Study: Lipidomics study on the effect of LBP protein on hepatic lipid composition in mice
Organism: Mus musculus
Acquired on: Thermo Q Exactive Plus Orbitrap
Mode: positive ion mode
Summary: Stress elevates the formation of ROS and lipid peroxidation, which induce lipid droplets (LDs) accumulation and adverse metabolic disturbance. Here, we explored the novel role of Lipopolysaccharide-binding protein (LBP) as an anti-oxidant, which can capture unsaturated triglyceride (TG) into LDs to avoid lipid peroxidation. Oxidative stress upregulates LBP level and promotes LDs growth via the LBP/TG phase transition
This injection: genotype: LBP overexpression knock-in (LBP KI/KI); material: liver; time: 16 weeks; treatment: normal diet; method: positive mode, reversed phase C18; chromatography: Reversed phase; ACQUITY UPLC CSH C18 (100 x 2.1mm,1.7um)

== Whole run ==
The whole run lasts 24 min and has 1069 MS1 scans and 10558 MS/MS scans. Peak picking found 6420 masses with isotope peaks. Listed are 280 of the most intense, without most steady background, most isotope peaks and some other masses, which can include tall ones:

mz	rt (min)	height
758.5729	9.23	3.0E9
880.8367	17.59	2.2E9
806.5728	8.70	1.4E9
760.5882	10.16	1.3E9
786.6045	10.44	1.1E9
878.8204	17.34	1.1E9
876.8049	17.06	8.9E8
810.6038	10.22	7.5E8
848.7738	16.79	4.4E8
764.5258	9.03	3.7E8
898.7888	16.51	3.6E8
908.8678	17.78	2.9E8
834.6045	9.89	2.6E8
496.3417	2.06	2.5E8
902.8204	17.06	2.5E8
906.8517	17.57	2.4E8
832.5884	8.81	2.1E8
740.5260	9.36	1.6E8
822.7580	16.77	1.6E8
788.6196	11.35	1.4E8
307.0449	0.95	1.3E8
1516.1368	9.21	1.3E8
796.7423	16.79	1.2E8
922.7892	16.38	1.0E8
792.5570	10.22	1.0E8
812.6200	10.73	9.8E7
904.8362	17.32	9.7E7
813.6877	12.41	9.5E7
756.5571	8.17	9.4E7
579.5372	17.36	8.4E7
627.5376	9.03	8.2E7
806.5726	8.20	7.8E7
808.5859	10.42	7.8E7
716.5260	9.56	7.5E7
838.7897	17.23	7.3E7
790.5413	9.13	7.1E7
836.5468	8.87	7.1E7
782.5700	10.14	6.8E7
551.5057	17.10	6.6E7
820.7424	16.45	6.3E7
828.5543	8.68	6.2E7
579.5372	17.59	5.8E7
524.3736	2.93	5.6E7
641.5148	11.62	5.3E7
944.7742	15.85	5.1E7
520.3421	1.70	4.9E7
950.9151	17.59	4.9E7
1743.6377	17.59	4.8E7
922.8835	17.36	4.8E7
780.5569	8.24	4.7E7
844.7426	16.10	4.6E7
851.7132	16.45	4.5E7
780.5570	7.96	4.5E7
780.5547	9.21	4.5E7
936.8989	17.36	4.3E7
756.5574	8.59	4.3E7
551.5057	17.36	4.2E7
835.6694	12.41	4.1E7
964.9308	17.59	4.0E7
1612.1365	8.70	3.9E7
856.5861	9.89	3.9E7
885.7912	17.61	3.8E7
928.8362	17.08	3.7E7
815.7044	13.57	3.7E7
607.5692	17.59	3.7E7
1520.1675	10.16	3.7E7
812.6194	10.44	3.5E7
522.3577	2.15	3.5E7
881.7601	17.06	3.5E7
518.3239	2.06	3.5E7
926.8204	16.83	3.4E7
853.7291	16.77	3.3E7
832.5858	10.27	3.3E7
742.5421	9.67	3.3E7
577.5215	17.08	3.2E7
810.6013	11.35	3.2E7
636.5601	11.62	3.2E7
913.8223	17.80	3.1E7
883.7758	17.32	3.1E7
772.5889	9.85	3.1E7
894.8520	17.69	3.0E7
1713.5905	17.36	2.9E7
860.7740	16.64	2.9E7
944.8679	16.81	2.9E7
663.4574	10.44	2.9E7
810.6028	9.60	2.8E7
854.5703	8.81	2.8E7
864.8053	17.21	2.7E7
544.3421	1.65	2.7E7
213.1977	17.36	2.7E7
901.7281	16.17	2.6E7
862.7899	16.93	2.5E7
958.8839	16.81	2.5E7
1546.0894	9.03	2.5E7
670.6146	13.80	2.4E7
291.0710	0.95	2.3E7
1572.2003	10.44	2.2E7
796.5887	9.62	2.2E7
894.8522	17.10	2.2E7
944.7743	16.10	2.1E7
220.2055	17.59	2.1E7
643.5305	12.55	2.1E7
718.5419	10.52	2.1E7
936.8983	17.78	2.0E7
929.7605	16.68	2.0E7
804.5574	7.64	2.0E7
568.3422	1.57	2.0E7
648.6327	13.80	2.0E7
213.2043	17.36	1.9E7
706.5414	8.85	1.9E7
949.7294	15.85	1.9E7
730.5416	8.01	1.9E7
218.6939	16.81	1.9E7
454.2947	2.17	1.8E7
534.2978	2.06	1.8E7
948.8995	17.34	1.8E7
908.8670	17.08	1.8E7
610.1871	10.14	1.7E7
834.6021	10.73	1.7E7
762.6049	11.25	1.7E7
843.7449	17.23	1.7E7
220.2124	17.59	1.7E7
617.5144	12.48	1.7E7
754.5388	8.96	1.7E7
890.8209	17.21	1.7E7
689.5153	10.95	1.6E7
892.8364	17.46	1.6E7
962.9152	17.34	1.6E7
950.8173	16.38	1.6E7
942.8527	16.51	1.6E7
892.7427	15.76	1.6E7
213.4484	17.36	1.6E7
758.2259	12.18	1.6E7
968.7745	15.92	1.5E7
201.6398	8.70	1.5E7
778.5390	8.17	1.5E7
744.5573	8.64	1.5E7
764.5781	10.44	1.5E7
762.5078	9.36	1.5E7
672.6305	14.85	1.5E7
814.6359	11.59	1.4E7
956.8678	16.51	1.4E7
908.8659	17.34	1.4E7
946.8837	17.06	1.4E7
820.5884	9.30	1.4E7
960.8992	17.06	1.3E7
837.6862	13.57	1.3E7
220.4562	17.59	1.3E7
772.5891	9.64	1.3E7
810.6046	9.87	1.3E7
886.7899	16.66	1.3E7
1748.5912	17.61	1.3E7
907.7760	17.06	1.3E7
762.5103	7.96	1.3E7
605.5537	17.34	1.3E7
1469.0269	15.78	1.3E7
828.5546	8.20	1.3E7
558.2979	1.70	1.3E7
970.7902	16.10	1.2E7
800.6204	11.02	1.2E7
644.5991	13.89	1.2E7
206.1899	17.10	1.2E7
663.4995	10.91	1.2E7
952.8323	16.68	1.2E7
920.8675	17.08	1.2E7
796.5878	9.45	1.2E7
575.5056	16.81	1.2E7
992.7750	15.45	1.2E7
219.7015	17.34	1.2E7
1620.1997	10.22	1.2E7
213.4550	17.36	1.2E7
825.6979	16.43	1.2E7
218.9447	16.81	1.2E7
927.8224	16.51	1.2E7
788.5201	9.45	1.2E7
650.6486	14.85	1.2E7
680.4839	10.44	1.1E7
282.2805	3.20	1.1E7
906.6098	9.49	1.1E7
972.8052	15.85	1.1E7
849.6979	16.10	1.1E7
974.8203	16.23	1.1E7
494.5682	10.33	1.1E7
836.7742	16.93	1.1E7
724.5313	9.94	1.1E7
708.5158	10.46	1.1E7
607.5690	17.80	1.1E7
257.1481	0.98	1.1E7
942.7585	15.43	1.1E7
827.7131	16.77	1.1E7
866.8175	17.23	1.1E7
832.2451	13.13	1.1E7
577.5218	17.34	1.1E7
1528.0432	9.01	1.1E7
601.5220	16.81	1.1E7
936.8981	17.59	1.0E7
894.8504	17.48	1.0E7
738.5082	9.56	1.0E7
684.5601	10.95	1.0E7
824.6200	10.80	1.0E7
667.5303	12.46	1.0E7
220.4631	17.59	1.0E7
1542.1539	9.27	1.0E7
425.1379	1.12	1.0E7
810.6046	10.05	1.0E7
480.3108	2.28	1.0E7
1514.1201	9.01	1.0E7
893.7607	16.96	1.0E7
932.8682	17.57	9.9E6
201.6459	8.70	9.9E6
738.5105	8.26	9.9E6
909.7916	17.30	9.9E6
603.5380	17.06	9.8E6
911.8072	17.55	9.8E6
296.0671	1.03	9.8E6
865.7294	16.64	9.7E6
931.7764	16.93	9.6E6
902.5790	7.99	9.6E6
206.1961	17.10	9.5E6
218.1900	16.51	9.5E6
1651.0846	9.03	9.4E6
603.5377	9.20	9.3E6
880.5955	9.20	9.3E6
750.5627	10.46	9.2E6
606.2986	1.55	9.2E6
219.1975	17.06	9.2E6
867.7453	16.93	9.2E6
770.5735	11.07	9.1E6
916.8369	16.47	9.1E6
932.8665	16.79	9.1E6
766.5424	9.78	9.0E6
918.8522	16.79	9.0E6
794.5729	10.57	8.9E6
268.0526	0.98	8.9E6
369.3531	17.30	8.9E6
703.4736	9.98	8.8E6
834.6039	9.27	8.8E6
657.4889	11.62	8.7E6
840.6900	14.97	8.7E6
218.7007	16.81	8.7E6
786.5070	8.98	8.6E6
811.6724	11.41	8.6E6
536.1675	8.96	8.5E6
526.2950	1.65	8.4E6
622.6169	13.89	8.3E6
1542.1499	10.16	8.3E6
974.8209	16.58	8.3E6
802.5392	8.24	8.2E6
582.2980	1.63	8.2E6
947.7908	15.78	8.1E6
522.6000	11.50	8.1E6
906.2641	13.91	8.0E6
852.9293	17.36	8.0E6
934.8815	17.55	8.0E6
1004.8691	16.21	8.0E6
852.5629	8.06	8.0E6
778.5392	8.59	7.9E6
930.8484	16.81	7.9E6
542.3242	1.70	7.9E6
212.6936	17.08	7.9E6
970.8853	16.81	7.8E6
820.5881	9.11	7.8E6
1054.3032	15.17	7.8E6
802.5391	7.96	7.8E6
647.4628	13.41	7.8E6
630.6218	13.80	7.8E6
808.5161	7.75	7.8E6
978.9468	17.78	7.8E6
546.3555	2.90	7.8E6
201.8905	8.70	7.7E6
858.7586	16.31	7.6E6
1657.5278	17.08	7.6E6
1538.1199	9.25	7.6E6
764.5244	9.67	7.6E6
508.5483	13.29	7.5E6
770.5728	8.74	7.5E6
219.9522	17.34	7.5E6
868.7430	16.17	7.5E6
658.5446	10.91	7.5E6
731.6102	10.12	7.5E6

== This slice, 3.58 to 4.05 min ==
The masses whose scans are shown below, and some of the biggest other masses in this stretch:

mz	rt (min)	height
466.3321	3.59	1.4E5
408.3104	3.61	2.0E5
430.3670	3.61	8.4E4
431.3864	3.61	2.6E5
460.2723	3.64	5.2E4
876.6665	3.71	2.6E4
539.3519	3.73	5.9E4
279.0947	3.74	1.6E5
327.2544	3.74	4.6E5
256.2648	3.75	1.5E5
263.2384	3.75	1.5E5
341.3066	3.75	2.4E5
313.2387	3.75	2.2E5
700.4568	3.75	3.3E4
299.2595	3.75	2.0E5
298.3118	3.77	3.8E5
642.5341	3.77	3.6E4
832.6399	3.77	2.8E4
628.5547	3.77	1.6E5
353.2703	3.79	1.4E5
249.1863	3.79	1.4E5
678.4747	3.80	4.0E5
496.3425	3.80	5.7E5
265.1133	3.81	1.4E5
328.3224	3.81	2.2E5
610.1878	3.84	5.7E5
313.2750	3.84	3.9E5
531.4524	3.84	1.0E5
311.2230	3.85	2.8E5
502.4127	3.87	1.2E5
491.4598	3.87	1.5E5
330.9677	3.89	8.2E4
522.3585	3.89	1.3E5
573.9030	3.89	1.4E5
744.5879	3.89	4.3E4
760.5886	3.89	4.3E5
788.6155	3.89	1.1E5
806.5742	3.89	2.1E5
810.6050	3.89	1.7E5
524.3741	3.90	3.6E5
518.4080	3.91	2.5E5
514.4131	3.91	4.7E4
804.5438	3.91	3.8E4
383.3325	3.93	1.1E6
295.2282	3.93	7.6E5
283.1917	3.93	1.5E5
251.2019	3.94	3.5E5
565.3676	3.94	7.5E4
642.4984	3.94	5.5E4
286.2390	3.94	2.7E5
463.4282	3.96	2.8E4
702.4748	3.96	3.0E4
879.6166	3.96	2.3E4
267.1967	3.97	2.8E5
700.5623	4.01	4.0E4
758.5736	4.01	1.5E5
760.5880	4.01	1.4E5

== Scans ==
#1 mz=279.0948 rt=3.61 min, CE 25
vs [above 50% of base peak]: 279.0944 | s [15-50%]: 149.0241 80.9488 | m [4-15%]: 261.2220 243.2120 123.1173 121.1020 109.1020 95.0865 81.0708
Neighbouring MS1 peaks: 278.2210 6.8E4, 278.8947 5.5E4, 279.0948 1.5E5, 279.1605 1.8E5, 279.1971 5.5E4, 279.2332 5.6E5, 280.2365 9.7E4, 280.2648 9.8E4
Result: By mass alone: 95.0865 C7H11+, 81.0708 C6H9+. The spectrum may be mixed.

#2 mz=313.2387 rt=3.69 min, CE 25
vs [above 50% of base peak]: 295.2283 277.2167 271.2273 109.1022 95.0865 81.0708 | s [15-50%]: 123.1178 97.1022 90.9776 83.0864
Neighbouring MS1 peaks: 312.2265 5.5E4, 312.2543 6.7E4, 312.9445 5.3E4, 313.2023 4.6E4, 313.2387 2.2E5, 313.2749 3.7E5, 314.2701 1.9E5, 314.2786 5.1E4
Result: Precursor loses H2O to 295.2283. The ion is C18H33O4+. Estimated probability 0.98. The spectrum may be mixed.

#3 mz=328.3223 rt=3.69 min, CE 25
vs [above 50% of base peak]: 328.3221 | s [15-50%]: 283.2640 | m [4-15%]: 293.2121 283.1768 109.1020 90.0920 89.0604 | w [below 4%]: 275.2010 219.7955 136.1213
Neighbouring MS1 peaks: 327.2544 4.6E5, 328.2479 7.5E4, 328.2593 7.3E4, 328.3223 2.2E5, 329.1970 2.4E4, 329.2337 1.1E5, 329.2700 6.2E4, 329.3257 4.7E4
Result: The ion is C20H42NO2+. A better scan would help confirm this. The spectrum may be mixed.

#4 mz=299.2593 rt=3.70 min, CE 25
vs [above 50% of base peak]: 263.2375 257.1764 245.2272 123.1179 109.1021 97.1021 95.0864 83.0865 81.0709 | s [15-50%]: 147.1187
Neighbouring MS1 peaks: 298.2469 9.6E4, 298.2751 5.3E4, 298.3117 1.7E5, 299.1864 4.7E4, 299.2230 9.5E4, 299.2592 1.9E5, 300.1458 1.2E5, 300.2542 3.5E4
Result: Precursor loses 3 H2O to 245.2272. Likely formula C18H34O3 ([M+H]+, ion C18H35O3+). Estimated probability 0.78. The spectrum may be mixed.
Structure candidates for C18H34O3 [M+H]+, most likely first:
  FA 18:1+1O, CCCCCCCCC1OC1CCCCCCCC(=O)O 11%
  10-Oxooctadecanoic acid, CCCCCCCCC(=O)CCCCCCCCC(=O)O 5%
  12-Oxooctadecanoic acid, CCCCCCC(=O)CCCCCCCCCCC(=O)O 4%
  something else 80%

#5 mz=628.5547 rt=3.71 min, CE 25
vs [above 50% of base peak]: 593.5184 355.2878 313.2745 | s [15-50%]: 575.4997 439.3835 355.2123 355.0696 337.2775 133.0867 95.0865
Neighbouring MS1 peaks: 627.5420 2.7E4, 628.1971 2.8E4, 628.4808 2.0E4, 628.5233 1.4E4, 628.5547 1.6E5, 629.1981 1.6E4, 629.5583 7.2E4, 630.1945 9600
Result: Precursor loses H2O + NH3 to 593.5184. Ion formula probably C37H74NO6+. Estimated probability 0.85.

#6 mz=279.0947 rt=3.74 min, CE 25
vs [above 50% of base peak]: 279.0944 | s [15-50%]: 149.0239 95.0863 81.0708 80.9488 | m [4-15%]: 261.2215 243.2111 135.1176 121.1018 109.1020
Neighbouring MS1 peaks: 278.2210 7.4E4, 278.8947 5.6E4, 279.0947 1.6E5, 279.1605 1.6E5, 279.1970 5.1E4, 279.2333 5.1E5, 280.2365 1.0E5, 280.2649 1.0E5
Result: Ion formula probably C18H16OP+. This spectrum alone may not be enough to confirm it. The spectrum may be mixed.

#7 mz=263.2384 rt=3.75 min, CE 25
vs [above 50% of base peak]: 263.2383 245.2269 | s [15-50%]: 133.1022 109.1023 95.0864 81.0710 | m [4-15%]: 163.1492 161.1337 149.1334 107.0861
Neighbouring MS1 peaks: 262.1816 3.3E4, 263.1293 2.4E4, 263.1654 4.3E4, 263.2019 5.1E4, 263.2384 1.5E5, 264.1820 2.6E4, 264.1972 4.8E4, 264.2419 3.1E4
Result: The ion is C18H31O+. Estimated probability 1.00. Likely class: Fatty Acyls.

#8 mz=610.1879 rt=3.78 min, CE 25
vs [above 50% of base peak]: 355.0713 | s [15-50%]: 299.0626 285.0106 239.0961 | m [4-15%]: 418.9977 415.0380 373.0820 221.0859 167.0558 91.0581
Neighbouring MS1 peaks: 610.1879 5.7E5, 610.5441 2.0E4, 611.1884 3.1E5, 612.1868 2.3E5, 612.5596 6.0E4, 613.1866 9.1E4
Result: Reads as siloxane background ion. Estimated probability 0.95.

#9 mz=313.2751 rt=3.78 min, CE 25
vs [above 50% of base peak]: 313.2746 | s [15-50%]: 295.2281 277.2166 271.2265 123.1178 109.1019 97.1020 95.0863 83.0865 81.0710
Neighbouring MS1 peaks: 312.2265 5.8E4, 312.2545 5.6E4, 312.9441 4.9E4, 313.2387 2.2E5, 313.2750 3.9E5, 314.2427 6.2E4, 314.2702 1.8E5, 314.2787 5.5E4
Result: The ion is C19H37O3+. May be an in-source fragment. Estimated probability 0.99. The spectrum may be mixed.

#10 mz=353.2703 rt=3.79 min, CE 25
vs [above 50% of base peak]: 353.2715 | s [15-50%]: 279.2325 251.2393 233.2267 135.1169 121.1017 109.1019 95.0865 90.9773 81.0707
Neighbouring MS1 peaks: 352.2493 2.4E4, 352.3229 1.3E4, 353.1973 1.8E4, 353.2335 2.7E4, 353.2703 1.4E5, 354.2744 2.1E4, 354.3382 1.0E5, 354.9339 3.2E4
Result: The ion is C21H37O4+. Estimated probability 1.00.

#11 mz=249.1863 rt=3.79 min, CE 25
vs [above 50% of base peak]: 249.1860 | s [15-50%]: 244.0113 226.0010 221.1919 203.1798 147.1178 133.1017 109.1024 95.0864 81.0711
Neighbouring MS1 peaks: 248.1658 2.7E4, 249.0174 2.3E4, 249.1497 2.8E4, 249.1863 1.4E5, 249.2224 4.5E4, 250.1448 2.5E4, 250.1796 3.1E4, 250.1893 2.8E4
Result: Precursor loses CO to 221.1919. The ion is C16H25O2+. Estimated probability 1.00.

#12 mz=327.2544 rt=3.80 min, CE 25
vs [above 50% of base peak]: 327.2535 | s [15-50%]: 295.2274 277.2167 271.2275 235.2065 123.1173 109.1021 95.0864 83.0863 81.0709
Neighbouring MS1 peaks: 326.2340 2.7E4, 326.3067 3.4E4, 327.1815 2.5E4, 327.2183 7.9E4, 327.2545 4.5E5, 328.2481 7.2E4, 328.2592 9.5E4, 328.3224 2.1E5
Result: By mass alone: 123.1173 C9H15+, 109.1021 C8H13+, 95.0864 C7H11+, 83.0863 C6H11+, 81.0709 C6H9+. Tentative formulas, best first: C19H35O4+, score 0.73. Top candidate: [M+H]+ of C19H34O4.

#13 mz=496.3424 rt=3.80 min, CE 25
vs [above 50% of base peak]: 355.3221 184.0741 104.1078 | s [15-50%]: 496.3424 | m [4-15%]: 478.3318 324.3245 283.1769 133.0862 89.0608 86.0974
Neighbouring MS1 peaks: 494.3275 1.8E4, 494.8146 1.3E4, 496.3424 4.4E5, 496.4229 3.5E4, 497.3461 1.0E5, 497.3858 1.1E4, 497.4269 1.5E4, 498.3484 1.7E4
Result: The ion is C24H51NO7P+. Estimated probability 1.00. Likely class: Glycerophospholipids.

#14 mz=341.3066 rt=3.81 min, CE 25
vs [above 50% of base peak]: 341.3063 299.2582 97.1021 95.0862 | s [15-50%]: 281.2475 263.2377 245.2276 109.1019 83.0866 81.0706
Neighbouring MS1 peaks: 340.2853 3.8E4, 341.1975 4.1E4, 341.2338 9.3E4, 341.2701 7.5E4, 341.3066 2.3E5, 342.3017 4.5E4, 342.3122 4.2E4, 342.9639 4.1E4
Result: The ion is C21H41O3+. Estimated probability 1.00.

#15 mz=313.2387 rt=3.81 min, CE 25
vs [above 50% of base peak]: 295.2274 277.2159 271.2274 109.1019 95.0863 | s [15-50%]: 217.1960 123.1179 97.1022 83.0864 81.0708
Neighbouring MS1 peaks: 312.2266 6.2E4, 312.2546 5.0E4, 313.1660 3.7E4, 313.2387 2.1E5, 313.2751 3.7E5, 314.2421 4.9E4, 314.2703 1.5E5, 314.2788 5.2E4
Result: The ion is C18H33O4+. Estimated probability 0.98. The spectrum may be mixed.

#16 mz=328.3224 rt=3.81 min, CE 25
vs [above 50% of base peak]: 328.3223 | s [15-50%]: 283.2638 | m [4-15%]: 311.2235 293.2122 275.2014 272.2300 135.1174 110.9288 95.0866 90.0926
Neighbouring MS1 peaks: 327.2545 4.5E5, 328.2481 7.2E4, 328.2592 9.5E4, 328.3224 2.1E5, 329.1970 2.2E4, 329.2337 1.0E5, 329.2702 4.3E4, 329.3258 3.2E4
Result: The ion is C20H42NO2+. A better scan would help confirm this. The spectrum may be mixed.

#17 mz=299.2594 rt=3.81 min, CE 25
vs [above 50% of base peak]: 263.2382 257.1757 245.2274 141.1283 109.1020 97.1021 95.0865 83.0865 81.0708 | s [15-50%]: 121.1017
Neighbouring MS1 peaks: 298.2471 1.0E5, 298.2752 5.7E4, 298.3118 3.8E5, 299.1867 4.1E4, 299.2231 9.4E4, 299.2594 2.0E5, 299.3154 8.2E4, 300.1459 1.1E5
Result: Precursor loses 2 H2O to 263.2382, 3 H2O to 245.2274. Likely formula C18H34O3 ([M+H]+, ion C18H35O3+). Estimated probability 0.71. The spectrum may be mixed.
Structure candidates for C18H34O3 [M+H]+, most likely first:
  FA 18:1+1O, CCCCCCCCC1OC1CCCCCCCC(=O)O 23%
  something else 77%

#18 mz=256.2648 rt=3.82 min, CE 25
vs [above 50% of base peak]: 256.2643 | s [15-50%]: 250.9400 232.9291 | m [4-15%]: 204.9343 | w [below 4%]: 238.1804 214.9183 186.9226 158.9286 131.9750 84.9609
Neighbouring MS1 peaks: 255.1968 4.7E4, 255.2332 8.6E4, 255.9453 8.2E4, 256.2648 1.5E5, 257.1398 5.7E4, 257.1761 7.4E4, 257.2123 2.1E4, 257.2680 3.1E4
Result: Reads as inorganic or metal-containing ion. Estimated probability 0.80. The spectrum may be mixed.

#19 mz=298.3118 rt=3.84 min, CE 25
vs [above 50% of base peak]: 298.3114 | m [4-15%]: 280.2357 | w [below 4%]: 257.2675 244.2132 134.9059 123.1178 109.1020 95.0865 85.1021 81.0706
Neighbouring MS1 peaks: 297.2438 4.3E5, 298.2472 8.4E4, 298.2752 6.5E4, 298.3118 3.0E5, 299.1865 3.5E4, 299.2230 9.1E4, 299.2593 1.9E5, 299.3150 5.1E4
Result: Ion formula probably C19H40NO+. A better scan would help confirm this.

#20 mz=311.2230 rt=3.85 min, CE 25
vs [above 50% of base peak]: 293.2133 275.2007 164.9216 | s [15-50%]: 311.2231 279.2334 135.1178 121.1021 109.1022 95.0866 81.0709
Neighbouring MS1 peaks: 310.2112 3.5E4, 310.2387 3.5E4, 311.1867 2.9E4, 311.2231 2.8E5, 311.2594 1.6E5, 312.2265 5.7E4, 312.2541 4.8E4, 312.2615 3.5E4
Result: The ion is C18H31O4+. Estimated probability 1.00.

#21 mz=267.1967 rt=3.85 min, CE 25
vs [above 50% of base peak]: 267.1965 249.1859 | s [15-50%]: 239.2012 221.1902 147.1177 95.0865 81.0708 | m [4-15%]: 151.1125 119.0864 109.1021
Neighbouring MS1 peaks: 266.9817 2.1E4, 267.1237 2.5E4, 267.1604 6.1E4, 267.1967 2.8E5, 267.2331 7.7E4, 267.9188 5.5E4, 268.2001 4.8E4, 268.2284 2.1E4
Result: The ion is C16H27O3+. Estimated probability 1.00.

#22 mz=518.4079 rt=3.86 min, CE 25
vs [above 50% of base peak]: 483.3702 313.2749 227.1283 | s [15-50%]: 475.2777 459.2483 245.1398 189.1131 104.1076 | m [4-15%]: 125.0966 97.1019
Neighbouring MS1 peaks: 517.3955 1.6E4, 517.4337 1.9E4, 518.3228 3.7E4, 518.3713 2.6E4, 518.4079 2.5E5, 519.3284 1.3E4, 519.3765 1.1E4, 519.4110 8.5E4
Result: The ion is C28H56NO7+.

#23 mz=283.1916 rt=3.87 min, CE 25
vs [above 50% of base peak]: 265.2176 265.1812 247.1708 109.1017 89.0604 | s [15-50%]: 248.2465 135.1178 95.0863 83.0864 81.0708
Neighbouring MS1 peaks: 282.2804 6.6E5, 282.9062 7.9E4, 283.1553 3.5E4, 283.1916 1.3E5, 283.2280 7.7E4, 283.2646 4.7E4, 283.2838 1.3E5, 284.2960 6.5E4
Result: Precursor loses H2O to 265.1812, 2 H2O to 247.1708. Likely formula C16H26O4 ([M+H]+, ion C16H27O4+). Estimated probability 0.76. The spectrum may be mixed.

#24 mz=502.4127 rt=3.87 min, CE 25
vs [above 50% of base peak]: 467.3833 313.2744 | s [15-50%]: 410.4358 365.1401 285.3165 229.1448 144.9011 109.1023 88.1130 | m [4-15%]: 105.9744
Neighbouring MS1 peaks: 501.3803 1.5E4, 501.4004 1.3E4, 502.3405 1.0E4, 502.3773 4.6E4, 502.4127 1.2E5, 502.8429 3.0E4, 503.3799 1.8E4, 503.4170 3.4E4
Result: The ion is C28H56NO6+. A better scan would help confirm this.

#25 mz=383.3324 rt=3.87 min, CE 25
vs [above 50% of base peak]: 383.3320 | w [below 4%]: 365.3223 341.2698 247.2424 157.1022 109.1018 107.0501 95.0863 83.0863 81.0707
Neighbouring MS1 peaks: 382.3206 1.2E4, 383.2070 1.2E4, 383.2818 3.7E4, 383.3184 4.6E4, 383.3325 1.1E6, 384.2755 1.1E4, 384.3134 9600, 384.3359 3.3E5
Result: Precursor loses H2O to 365.3223. Tentatively 3,5-cholestadien-7-one, CC(C)CCCC(C)C1CCC2C3C(=O)C=C4C=CCCC4(C)C3CCC12C (C27H42O, [M+H]+). Estimated probability 0.50. Likely class: Steroids and steroid derivatives.
Structure candidates, most likely first:
  3,5-cholestadien-7-one, CC(C)CCCC(C)C1CCC2C3C(=O)C=C4C=CCCC4(C)C3CCC12C as [M+H]+ 50%
  CC(C)CCCC(C)C1CCC2C3=CC=C4CC(=O)CCC4(C)C3CCC21C as [M+H]+ 13%
  7-Oxocholesterol, CC(C)CCCC(C)C1CCC2C3C(=O)C=C4CC(O)CCC4(C)C3CCC12C as [M+H-H2O]+ 4%
  CC(C)CCCC(C)C1CCC2C3C(C=O)=C4C=CCCC4(C)C3CCC12C as [M+H]+ 4%
  something else 29%

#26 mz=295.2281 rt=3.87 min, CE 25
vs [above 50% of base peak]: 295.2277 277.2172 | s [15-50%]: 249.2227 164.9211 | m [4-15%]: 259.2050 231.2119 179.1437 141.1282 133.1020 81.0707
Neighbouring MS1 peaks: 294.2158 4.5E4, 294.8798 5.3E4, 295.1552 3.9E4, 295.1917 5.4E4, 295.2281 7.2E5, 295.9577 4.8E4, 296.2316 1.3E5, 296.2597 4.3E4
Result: Precursor loses CH2O2 to 249.2227, CH2O2 + H2O to 231.2119. The ion is C18H31O3+.

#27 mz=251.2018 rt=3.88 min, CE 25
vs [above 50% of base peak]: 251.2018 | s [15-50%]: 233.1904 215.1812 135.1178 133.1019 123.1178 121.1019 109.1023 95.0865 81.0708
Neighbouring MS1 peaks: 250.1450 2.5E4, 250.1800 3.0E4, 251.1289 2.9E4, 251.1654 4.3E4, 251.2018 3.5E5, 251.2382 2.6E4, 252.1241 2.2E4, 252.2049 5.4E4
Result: The ion is C16H27O2+. Estimated probability 1.00.

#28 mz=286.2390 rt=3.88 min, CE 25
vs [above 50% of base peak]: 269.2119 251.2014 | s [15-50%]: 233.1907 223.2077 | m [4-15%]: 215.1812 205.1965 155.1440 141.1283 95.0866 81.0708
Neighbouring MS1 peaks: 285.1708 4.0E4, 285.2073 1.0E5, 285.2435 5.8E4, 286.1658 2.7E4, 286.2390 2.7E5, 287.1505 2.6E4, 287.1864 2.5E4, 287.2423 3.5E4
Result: Ion formula probably C16H32NO3+. A better scan would help confirm this.

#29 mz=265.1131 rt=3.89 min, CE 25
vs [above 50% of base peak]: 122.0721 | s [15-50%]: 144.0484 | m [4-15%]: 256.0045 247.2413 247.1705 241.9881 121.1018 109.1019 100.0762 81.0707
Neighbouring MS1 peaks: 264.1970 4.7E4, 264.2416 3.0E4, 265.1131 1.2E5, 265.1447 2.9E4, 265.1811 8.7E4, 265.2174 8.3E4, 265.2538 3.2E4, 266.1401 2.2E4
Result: The ion is C12H17N4OS+. Estimated probability 0.94.

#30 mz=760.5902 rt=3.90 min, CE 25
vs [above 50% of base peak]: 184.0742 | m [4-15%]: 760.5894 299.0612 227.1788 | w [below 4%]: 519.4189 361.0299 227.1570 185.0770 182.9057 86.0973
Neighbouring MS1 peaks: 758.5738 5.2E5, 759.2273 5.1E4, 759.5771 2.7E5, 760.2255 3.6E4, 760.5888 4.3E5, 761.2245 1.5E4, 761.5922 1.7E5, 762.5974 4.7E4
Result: Lipid: PC 34:1 (C42H82NO8P, [M+H]+).

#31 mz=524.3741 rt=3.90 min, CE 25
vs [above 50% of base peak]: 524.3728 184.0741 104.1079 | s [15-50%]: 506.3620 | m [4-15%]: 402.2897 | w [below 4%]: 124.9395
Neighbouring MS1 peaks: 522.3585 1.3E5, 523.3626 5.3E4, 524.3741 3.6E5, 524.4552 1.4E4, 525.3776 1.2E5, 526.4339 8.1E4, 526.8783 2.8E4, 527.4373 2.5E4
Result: Fragments are those of a lysophosphatidylcholine. Mass fits LPC 18:0, C26H54NO7P, as [M+H]+.

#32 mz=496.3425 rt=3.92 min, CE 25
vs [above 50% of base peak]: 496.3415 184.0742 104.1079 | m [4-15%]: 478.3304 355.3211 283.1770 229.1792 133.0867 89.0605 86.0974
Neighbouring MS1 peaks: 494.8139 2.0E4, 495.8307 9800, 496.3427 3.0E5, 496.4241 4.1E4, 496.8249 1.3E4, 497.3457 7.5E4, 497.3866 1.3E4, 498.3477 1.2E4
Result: The ion is C24H51NO7P+. Estimated probability 1.00.

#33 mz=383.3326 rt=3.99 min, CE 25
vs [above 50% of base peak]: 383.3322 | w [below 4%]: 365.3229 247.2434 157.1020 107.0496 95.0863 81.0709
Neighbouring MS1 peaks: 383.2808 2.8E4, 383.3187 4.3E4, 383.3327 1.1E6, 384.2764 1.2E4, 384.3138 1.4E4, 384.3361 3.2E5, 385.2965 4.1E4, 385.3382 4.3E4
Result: The ion is C27H43O+. Estimated probability 1.00.

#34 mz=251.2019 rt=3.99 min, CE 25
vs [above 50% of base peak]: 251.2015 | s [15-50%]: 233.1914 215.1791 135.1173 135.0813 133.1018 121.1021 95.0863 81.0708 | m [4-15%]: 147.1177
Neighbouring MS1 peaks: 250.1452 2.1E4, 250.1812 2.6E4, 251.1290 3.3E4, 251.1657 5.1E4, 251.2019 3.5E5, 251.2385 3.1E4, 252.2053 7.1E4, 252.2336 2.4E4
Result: The ion is C16H27O2+. Estimated probability 1.00.

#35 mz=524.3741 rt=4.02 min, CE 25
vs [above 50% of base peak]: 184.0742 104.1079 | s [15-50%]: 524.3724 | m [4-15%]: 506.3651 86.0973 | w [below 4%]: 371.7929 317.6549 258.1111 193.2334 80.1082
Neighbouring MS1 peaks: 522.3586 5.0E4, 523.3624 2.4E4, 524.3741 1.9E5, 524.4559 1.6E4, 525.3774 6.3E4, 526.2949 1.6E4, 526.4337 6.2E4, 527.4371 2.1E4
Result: Level 3: LPC 18:0 | C26H54NO7P | [M+H]+.

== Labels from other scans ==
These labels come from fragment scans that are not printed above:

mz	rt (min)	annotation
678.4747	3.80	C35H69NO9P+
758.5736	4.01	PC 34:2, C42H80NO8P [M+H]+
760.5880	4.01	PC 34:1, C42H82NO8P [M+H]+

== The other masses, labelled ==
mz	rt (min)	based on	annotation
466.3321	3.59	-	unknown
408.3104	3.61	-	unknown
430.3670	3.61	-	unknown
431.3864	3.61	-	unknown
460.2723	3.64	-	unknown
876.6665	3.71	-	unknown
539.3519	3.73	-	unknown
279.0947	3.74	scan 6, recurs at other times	tentatively C18H16OP+ (the spectrum may be mixed) (perhaps background, or a peak's tail)
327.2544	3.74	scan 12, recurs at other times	unknown (perhaps background, or a peak's tail)
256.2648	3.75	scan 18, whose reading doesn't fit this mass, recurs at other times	unknown (perhaps background, or a peak's tail)
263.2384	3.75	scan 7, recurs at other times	C18H31O+ (perhaps background, or a peak's tail)
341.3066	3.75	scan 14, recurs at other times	C21H41O3+ (perhaps background, or a peak's tail)
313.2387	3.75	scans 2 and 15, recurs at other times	C18H33O4+ (the spectrum may be mixed) (perhaps background, or a peak's tail)
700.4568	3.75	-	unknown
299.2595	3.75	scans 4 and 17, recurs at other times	probably C18H34O3 [M+H]+ (the spectrum may be mixed) (perhaps background, or a peak's tail)
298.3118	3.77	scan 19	tentatively C19H40NO+
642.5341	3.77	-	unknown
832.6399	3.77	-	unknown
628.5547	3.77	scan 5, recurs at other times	tentatively C37H74NO6+ (perhaps background, or a peak's tail)
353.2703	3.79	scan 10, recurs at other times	C21H37O4+ (perhaps background, or a peak's tail)
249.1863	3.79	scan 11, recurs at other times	C16H25O2+ (perhaps background, or a peak's tail)
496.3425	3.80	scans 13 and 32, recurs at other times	C24H51NO7P+ (perhaps background, or a peak's tail)
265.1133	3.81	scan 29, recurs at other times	C12H17N4OS+ (perhaps background, or a peak's tail)
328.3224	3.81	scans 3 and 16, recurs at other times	probably C20H42NO2+ (the spectrum may be mixed) (perhaps background, or a peak's tail)
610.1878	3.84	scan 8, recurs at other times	probably a siloxane background ion (perhaps background, or a peak's tail)
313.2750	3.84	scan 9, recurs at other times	C19H37O3+ (the spectrum may be mixed) (perhaps background, or a peak's tail)
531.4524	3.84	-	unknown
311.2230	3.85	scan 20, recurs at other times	C18H31O4+ (perhaps background, or a peak's tail)
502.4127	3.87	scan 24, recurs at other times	probably C28H56NO6+ (perhaps background, or a peak's tail)
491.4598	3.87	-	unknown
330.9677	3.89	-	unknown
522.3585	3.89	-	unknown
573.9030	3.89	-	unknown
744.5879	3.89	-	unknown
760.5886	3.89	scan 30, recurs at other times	PC 34:1, C42H82NO8P [M+H]+ (perhaps background, or a peak's tail)
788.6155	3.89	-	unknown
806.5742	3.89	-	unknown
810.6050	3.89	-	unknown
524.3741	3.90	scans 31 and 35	LPC 18:0, C26H54NO7P [M+H]+
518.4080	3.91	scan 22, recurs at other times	probably C28H56NO7+ (perhaps background, or a peak's tail)
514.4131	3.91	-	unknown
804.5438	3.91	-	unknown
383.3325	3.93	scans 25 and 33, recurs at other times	tentatively 3,5-cholestadien-7-one, C27H42O [M+H]+ (perhaps background, or a peak's tail)
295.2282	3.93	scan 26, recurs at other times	probably C18H31O3+ (perhaps background, or a peak's tail)
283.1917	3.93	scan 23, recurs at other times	probably C16H26O4 [M+H]+ (the spectrum may be mixed) (perhaps background, or a peak's tail)
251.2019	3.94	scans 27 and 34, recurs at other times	C16H27O2+ (perhaps background, or a peak's tail)
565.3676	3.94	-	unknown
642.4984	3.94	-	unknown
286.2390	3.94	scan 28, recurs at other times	tentatively C16H32NO3+ (perhaps background, or a peak's tail)
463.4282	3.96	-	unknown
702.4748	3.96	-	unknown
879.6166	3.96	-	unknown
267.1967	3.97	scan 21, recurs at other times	C16H27O3+ (perhaps background, or a peak's tail)
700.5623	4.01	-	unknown